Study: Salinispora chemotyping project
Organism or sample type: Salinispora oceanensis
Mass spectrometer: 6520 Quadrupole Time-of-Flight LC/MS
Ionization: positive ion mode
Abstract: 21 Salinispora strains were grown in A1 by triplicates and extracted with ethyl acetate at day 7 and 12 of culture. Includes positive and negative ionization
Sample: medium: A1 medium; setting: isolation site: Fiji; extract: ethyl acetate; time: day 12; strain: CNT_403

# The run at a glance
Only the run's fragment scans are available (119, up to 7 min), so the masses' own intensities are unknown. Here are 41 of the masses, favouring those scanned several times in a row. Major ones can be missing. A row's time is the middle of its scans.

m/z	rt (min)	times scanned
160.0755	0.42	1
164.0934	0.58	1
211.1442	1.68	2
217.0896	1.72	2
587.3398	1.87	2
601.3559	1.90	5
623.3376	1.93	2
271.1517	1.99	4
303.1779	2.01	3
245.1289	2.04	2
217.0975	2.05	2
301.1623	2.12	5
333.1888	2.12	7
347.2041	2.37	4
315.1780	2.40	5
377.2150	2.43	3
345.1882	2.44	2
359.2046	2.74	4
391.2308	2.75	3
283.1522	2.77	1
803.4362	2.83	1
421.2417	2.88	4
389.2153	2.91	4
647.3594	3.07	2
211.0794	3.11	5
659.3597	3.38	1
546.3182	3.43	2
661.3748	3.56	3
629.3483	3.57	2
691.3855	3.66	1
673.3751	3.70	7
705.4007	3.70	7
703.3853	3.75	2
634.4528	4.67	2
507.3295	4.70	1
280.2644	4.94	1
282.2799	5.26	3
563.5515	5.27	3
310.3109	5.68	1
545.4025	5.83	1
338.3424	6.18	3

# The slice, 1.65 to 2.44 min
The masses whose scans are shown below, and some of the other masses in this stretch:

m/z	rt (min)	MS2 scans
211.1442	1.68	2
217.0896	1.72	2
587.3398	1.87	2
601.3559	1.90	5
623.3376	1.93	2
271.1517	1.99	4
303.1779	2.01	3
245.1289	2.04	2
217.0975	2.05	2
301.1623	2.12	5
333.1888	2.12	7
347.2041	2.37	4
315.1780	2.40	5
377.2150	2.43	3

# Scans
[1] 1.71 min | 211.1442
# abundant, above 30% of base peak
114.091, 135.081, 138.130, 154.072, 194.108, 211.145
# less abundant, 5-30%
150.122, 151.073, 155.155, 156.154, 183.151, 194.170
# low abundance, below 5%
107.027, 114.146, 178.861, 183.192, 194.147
Ion formula probably C11H19N2O2+. Some main peaks are unassigned, so the spectrum may be mixed.

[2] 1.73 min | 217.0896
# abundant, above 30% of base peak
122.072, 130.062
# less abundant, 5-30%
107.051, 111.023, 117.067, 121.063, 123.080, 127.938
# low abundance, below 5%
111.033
Candidate ion formulas, none certain: C10H17O3S+ 0.61. Assuming C10H17O3S+: assigned product ions: 123.080 C8H11O+, 107.051 C4H11OS+. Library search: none.

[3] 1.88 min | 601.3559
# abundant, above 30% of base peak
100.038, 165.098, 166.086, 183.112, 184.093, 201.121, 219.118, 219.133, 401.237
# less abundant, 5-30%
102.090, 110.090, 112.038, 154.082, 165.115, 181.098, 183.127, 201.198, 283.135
[M+H]+ of C27H48N6O9, probably deferrioxamine E, O=C1CCC(O)=NCCCCCN(O)C(=O)CCC(O)=NCCCCCN(O)C(=O)CCC(O)=NCCCCCN1O. Estimated probability 0.78. Class: Macrolactams.
Candidates for C27H48N6O9 [M+H]+, with the chance of each: deferrioxamine E, O=C1CCC(O)=NCCCCCN(O)C(=O)CCC(O)=NCCCCCN(O)C(=O)CCC(O)=NCCCCCN1O: 78% | O=C1CCC(=O)NCCCCCN(O)C(=O)CCC(=O)N(O)CCCCCNC(=O)CCC(=O)N(O)CCCCCN1 (in silico): 3% | something else: 19%
Annotated peaks: m/z 283.135 C7H19N6O6+ | m/z 219.133 C9H19N2O4+ | m/z 219.118 C17H15+ | m/z 184.093 C4H14N3O5+ | m/z 183.112 C9H15N2O2+ | m/z 181.098 C9H13N2O2+ | m/z 166.086 C9H12NO2+ | m/z 165.115 C10H15NO+• | m/z 165.098 C4H13N4O3+ | m/z 154.082 C3H12N3O4+

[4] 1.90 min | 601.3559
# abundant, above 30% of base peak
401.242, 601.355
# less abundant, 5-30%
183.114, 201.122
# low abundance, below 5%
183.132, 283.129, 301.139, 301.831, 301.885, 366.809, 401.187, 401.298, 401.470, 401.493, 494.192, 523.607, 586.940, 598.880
Tentatively deferrioxamine E, O=C1CCC(O)=NCCCCCN(O)C(=O)CCC(O)=NCCCCCN(O)C(=O)CCC(O)=NCCCCCN1O or a related isomer (C27H48N6O9, [M+H]+). Estimated probability 0.60. Class: Macrolactams.
Candidates for C27H48N6O9 [M+H]+, with the chance of each: deferrioxamine E, O=C1CCC(O)=NCCCCCN(O)C(=O)CCC(O)=NCCCCCN(O)C(=O)CCC(O)=NCCCCCN1O: 39% | O=C1CCC(=O)N(O)CCCCCNC(=O)CCC(=O)N(O)CCCCCNC(=O)CC(O)C(=O)NCCCCCN1 (in silico): 6% | something else: 55%
Annotated peaks: m/z 601.355 C27H49N6O9+ (precursor) | m/z 401.298 C21H41N2O5+ | m/z 401.242 C18H33N4O6+ | m/z 201.122 C9H17N2O3+ | m/z 183.114 C9H15N2O2+

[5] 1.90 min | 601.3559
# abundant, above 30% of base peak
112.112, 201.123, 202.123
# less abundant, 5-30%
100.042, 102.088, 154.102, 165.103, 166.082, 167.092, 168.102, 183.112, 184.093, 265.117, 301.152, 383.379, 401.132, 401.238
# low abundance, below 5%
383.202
Tentatively deferrioxamine E, O=C1CCC(O)=NCCCCCN(O)C(=O)CCC(O)=NCCCCCN(O)C(=O)CCC(O)=NCCCCCN1O (C27H48N6O9, [M+H]+). Estimated probability 0.63. Class: Macrolactams.
Candidates for C27H48N6O9 [M+H]+, with the chance of each: deferrioxamine E, O=C1CCC(O)=NCCCCCN(O)C(=O)CCC(O)=NCCCCCN(O)C(=O)CCC(O)=NCCCCCN1O: 63% | O=C1CCC(=O)NCCCCCN(O)C(=O)CCC(=O)N(O)CCCCCNC(=O)CCC(=O)N(O)CCCCCN1 (in silico): 4% | O=C1CCC(=O)N(O)CCCCCCNC(=O)CCC(=O)N(O)CCCCNC(=O)CCC(=O)N(O)CCCCCN1 (in silico): 3% | something else: 30%
Annotated peaks: m/z 401.238 C18H33N4O6+ | m/z 401.132 C15H21N4O9+ | m/z 265.117 C13H17N2O4+ | m/z 202.123 C13H16NO+ | m/z 201.123 C9H17N2O3+ | m/z 184.093 C4H14N3O5+ | m/z 183.112 C9H15N2O2+ | m/z 168.102 C9H14NO2+ | m/z 166.082 C4H12N3O4+ | m/z 112.112 C7H14N+

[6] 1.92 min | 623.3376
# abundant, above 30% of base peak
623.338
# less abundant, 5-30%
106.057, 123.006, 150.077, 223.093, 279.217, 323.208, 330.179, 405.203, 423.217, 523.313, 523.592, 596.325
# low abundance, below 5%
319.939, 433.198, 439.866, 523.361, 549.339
Appears at about the same time as scan 3, and together they fit one molecule, C27H48N6O9, as [M+H]+ there and [M+Na]+ here. Tentatively deferrioxamine E, O=C1CCC(O)=NCCCCCN(O)C(=O)CCC(O)=NCCCCCN(O)C(=O)CCC(O)=NCCCCCN1O or a related isomer (C27H48N6O9, [M+Na]+). Estimated probability 0.60. Class: Macrolactams.
Candidates for C27H48N6O9 [M+Na]+, with the chance of each: deferrioxamine E, O=C1CCC(O)=NCCCCCN(O)C(=O)CCC(O)=NCCCCCN(O)C(=O)CCC(O)=NCCCCCN1O: 39% | O=C1CCC(=O)N(O)CCCCCNC(=O)CCC(=O)N(O)CCCCCNC(=O)CC(O)C(=O)NCCCCCN1 (in silico): 5% | O=C1CCC(=O)NCC(O)CCCN(O)C(=O)CCC(=O)NCCCCCN(O)C(=O)CCC(=O)NCCCCCN1 (in silico): 4% | something else: 52%
Annotated peaks: m/z 623.338 C27H48N6NaO9+ (precursor) | m/z 596.325 C26H47N5NaO9+ (loss of HCN) | m/z 150.077 C6H8N5+ | m/z 123.006 C4H4NaO3+

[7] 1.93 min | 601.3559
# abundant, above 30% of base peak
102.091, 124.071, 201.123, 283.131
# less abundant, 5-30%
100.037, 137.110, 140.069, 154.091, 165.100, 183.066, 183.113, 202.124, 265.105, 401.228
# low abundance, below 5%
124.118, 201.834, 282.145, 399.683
[M+H]+ of C27H48N6O9, probably deferrioxamine E, O=C1CCC(O)=NCCCCCN(O)C(=O)CCC(O)=NCCCCCN(O)C(=O)CCC(O)=NCCCCCN1O. Estimated probability 0.78.
Candidates for C27H48N6O9 [M+H]+, with the chance of each: deferrioxamine E, O=C1CCC(O)=NCCCCCN(O)C(=O)CCC(O)=NCCCCCN(O)C(=O)CCC(O)=NCCCCCN1O: 78% | something else: 22%
Annotated peaks: m/z 401.228 C19H33N2O7+ | m/z 282.145 C13H20N3O4+ | m/z 201.123 C9H17N2O3+ | m/z 183.113 C9H15N2O2+ | m/z 140.069 C7H10NO2+ | m/z 102.091 C5H12NO+

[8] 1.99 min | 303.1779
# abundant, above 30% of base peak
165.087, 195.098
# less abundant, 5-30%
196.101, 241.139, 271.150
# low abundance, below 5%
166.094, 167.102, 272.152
Composition C11H23N6O4+; not identified further.

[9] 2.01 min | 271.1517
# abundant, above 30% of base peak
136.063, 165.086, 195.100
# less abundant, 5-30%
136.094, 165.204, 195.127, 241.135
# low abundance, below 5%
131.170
No formula scored well. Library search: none.

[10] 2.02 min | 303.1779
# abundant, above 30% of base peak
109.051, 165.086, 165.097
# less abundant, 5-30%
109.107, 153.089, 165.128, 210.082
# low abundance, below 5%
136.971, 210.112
Ion formula probably C11H23N6O4+. This scan alone may not settle the call. Estimated probability 0.89.
Annotated peaks: m/z 165.097 C4H13N4O3+ (loss of C7H10N2O) | m/z 109.051 C4H5N4+ (loss of C7H18N2O4)

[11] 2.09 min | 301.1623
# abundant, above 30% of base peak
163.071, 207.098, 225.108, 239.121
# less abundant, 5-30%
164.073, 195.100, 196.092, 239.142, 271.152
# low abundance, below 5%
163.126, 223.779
Ion C11H21N6O4+, likely [M+H]+ of C11H20N6O4; structure open. Estimated probability 0.89.
Candidates, with the chance of each: COCNc1nc(N(CO)COC)nc(N(CO)COC)n1 as [M+H-H2O]+: 18% | COCNc1nc(NC(C)=O)nc(N(COC)COC)n1 as [M+H]+: 7% | COCN(CO)c1nc(NCO)nc(N(COC)COC)n1 as [M+H-H2O]+: 6% | COCNc1nc(N(C)COC)nc(N(C=O)COC)n1 as [M+H]+: 4% | something else: 65%
Annotated peaks: m/z 271.152 C10H19N6O3+ (loss of CH2O) | m/z 225.108 C8H13N6O2+ (loss of C3H8O2) | m/z 207.098 C8H11N6O+ | m/z 163.071 C5H11N2O4+ (loss of C6H10N4)

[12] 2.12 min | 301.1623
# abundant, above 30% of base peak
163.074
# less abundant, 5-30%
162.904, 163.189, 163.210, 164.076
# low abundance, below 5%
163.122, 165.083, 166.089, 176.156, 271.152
Ion C11H21N6O4+, likely [M+H]+ of C11H20N6O4; structure open. This scan alone may not settle the call. Estimated probability 0.88.
Candidates, with the chance of each: COCNc1nc(N(CO)COC)nc(N(CO)COC)n1 as [M+H-H2O]+: 15% | COCNc1nc(NC(C)=O)nc(N(COC)COC)n1 as [M+H]+: 6% | COCN(CO)c1nc(NCO)nc(N(COC)COC)n1 as [M+H-H2O]+: 5% | COCNc1nc(N(C)COC)nc(N(C=O)COC)n1 as [M+H]+: 3% | something else: 71%
Annotated peaks: m/z 163.074 C8H9N3O+•

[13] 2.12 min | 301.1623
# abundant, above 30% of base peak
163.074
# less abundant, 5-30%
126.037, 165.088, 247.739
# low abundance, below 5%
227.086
Ion C11H21N6O4+, likely [M+H]+ of C11H20N6O4; structure open. This scan alone may not settle the call. Estimated probability 0.88.
Candidates, with the chance of each: COCNc1nc(N(CO)COC)nc(N(CO)COC)n1 as [M+H-H2O]+: 15% | COCNc1nc(NC(C)=O)nc(N(COC)COC)n1 as [M+H]+: 6% | COCN(CO)c1nc(NCO)nc(N(COC)COC)n1 as [M+H-H2O]+: 5% | COCNc1nc(N(C)COC)nc(N(C=O)COC)n1 as [M+H]+: 3% | something else: 71%

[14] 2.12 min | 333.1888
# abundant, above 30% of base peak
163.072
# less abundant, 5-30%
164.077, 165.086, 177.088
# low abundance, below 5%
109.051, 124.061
Ion C12H25N6O5+, likely [M+H]+ of C12H24N6O5; structure open. This scan alone may not settle the call. Estimated probability 0.91.
Candidates for C12H24N6O5 [M+H]+, with the chance of each: COCN(COC)c1nc(NCO)nc(N(COC)COC)n1: 42% | COCNc1nc(N(CO)COC)nc(N(COC)COC)n1: 27% | something else: 31%
Annotated peaks: m/z 177.088 C7H9N6+ | m/z 165.086 C5H13N2O4+ (loss of C7H12N4O) | m/z 109.051 C4H5N4+

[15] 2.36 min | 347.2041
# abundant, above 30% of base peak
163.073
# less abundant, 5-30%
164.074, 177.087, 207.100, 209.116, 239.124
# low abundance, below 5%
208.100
Tentatively COCNc1nc(N(COC)COC)nc(N(COC)COC)n1 (C13H26N6O5, [M+H]+). Estimated probability 0.69. Class: Triazines.
Candidates for C13H26N6O5 [M+H]+, with the chance of each: COCNc1nc(N(COC)COC)nc(N(COC)COC)n1: 69% | something else: 31%
Annotated peaks: m/z 239.124 C11H17N3O3+• | m/z 163.073 C6H7N6+

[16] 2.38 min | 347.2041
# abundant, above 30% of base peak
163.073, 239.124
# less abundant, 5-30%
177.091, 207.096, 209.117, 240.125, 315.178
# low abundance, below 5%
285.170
Composition C13H27N6O5+; not identified further.

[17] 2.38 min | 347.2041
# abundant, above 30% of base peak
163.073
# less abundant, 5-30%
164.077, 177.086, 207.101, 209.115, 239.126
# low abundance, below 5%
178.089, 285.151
Tentatively COCNc1nc(N(COC)COC)nc(N(COC)COC)n1 (C13H26N6O5, [M+H]+). Estimated probability 0.69. Class: Triazines.
Candidates for C13H26N6O5 [M+H]+, with the chance of each: COCNc1nc(N(COC)COC)nc(N(COC)COC)n1: 69% | something else: 31%
Annotated peaks: m/z 239.126 C11H17N3O3+• | m/z 177.086 C6H13N2O4+ (loss of C7H14N4O) | m/z 163.073 C6H7N6+

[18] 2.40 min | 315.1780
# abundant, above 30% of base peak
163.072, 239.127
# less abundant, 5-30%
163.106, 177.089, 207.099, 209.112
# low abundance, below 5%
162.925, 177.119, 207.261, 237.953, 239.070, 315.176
Low-mass fragments fit 163.106 C6H15N2O3+. Candidate ion formulas, none certain: C12H23N6O4+ 0.11. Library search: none.

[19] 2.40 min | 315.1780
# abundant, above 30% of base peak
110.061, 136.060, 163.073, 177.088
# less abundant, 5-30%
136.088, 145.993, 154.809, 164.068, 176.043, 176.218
Low-mass fragments fit 110.061 C6H8NO+. No formula scored well. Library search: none.

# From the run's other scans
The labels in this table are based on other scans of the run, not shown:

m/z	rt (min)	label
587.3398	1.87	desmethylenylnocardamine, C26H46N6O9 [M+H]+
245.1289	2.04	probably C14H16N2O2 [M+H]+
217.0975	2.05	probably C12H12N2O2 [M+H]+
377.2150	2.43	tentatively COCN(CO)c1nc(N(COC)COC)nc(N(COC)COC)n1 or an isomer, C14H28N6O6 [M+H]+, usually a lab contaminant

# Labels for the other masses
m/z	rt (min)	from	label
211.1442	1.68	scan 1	tentatively C11H19N2O2+ (the spectrum may be mixed)
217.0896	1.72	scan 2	unassigned
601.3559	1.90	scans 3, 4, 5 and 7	likely deferrioxamine E, C27H48N6O9 [M+H]+
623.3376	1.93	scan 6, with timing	probably [M+Na]+ of the molecule that gives 601.3559 (likely deferrioxamine E)
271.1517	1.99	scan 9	unassigned
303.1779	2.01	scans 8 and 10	probably C11H23N6O4+
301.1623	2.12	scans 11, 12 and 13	probably C11H20N6O4 [M+H]+
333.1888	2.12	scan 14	probably C12H24N6O5 [M+H]+
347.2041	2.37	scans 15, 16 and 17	tentatively COCNc1nc(N(COC)COC)nc(N(COC)COC)n1, C13H26N6O5 [M+H]+, usually a lab contaminant
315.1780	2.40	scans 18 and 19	unassigned

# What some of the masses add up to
- At 1.90 min, 2 masses probably come from one molecule, likely deferrioxamine E (C27H48N6O9): 601.3559 [M+H]+ and 623.3376 [M+Na]+.